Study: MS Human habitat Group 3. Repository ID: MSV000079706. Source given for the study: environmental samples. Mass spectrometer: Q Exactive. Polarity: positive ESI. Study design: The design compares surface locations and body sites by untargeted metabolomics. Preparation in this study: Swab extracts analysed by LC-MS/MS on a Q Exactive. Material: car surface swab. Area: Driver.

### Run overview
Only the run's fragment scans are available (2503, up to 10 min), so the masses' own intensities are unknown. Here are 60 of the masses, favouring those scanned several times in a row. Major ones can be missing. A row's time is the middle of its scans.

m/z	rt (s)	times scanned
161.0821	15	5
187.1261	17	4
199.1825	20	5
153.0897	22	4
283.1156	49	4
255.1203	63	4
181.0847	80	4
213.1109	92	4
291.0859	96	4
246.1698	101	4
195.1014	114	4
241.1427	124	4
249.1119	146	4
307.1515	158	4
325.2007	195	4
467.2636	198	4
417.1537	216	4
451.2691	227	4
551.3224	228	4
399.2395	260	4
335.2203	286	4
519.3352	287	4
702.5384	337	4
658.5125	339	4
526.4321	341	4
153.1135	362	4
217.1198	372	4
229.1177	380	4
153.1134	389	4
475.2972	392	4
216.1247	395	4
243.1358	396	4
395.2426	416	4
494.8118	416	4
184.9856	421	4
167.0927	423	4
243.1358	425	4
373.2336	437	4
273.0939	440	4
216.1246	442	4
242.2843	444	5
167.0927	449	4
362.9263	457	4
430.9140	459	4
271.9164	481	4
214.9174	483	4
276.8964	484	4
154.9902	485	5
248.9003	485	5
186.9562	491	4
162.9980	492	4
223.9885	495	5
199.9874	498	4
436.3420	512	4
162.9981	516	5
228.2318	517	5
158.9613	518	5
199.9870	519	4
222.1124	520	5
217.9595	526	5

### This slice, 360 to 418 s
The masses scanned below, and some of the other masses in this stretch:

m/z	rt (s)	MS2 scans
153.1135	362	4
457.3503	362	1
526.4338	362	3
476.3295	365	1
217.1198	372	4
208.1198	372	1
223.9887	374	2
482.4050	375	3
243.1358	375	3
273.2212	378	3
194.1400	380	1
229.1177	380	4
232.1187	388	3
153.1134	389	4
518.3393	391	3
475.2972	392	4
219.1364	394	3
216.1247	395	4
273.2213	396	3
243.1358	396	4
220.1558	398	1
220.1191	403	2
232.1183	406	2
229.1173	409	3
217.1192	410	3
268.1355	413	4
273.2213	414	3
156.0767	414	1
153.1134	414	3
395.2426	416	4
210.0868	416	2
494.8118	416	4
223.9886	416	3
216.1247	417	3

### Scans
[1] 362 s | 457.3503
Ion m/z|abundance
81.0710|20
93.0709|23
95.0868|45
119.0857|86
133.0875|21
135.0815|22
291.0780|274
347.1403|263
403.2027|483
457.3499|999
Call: The ion is C24H50NaO6+. This ion alone may not settle the call. Some main peaks are unassigned, so the spectrum may be mixed.

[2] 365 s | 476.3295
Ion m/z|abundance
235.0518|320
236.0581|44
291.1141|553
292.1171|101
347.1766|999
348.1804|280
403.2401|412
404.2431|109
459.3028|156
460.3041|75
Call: Tentatively bis(2,4-ditert-butylphenyl) hydrogen phosphite, CC(C)(C)c1ccc(OP(O)Oc2ccc(C(C)(C)C)cc2C(C)(C)C)c(C(C)(C)C)c1 (C28H43O3P, [M+NH4]+).
Chance of each structure for C28H43O3P [M+NH4]+:
bis(2,4-ditert-butylphenyl) hydrogen phosphite, CC(C)(C)c1ccc(OP(O)Oc2ccc(C(C)(C)C)cc2C(C)(C)C)c(C(C)(C)C)c1 59%
other 41%
Annotated peaks:
459.3028 C28H44O3P+ loss of NH3
403.2401 C24H36O3P+ loss of C4H11N
347.1766 C20H28O3P+
291.1141 C16H20O3P+
235.0518 C12H12O3P+

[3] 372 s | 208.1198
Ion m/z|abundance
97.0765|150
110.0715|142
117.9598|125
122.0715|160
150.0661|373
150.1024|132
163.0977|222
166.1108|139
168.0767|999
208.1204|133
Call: Tentative composition C9H14N5O+. This ion alone may not settle the call.
Annotated peaks:
208.1204 precursor
163.0977 C8H11N4+ loss of CH3NO
150.1024 C8H12N3+ loss of CH2N2O
150.0661 C7H8N3O+ loss of C2H6N2
122.0715 C6H8N3+ loss of C3H6N2O
110.0715 C5H8N3+ loss of C4H6N2O
97.0765 C5H9N2+

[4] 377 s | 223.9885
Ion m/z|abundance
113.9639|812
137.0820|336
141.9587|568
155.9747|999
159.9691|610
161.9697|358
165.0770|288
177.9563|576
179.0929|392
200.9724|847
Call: Likely inorganic or metal-containing ion.

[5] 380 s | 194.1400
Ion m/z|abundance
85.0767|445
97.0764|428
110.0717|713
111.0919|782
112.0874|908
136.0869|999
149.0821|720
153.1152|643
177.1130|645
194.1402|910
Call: The ion is C9H16N5+.
Annotated peaks:
194.1402 precursor
149.0821 C7H9N4+ loss of C2H7N
136.0869 C7H10N3+ loss of C2H6N2
112.0874 C5H10N3+ loss of C4H6N2
111.0919 C6H11N2+ loss of C3H5N3
110.0717 C5H8N3+ loss of C4H8N2
97.0764 C5H9N2+ loss of C4H7N3
85.0767 C4H9N2+

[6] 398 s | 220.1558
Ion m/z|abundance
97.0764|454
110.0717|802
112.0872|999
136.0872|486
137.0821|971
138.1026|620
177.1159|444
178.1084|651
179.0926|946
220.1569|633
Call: Tentative composition C11H18N5+.
Annotated peaks:
220.1569 precursor
178.1084 C8H12N5+ loss of C3H6
138.1026 C7H12N3+ loss of C4H6N2
137.0821 C6H9N4+ loss of C5H9N
136.0872 C7H10N3+ loss of C4H8N2
112.0872 C5H10N3+
110.0717 C5H8N3+
97.0764 C5H9N2+

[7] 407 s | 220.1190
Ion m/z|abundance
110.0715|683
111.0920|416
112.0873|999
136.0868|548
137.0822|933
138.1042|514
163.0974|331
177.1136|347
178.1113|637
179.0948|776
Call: Tentative composition C10H14N5O+.
Annotated peaks:
163.0974 C8H11N4+ loss of C2H3NO
137.0822 C6H9N4+ loss of C4H5NO
136.0868 C7H10N3+ loss of C3H4N2O
112.0873 C5H10N3+
111.0920 C6H11N2+
110.0715 C5H8N3+

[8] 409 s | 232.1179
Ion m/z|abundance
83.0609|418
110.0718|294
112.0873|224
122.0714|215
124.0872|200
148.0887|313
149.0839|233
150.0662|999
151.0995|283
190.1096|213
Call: By mass alone: 124.0872 C6H10N3+, 122.0714 C6H8N3+, 112.0873 C5H10N3+, 83.0609 C4H7N2+. No confident formula. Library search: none.

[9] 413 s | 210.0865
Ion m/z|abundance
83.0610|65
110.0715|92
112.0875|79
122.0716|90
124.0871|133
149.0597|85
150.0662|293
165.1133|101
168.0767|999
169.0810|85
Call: Tentative composition C9H12N3O3+.
Annotated peaks:
168.0767 C7H10N3O2+ loss of C2H2O
150.0662 C7H8N3O+ loss of C2H4O2
124.0871 C6H10N3+ loss of C3H2O3
122.0716 C6H8N3+ loss of C3H4O3
112.0875 C5H10N3+ loss of C4H2O3
110.0715 C5H8N3+
83.0610 C4H7N2+

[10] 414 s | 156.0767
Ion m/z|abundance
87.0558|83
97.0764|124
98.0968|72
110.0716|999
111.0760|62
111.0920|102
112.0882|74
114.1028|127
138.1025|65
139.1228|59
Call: Tentatively histidine, NC(Cc1c[nH]cn1)C(=O)O (C6H9N3O2, [M+H]+).
Chance of each structure for C6H9N3O2 [M+H]+:
histidine, NC(Cc1c[nH]cn1)C(=O)O 54%
other 46%
Annotated peaks:
110.0716 C5H8N3+ loss of CH2O2
97.0764 C5H9N2+ loss of CHNO2
87.0558 C3H7N2O+ loss of C3H3NO

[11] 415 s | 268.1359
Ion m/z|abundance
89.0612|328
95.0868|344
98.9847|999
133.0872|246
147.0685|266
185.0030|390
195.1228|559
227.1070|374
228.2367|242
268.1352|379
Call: No confident formula. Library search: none.

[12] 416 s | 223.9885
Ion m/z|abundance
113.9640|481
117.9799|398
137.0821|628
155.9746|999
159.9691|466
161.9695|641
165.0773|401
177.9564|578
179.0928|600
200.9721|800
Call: Likely inorganic or metal-containing ion. A better scan would help confirm this.

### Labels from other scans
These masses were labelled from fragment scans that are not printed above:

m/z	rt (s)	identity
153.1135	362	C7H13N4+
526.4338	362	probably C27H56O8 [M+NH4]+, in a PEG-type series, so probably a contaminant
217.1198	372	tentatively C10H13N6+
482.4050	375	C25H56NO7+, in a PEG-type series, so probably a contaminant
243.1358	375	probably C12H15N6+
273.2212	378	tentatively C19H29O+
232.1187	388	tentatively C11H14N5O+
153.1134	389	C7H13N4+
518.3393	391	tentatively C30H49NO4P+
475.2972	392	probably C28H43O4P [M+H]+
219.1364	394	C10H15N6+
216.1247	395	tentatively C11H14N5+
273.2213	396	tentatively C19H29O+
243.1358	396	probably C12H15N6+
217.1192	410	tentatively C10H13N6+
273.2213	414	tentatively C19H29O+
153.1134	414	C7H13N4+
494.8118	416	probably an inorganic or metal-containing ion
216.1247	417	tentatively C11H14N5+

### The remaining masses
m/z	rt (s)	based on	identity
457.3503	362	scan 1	probably C24H50NaO6+ (the spectrum may be mixed)
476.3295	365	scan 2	tentatively bis(2,4-ditert-butylphenyl) hydrogen phosphite, C28H43O3P [M+NH4]+, usually a lab contaminant
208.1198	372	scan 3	tentatively C9H14N5O+
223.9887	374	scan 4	probably an inorganic or metal-containing ion
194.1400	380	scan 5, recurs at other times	C9H16N5+ (perhaps background, or a peak's tail)
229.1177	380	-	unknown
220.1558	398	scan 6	tentatively C11H18N5+
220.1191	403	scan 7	tentatively C10H14N5O+
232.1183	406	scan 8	unknown
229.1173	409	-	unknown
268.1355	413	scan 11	unknown
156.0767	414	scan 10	tentatively histidine, C6H9N3O2 [M+H]+
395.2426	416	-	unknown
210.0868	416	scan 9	tentatively C9H12N3O3+
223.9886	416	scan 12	probably an inorganic or metal-containing ion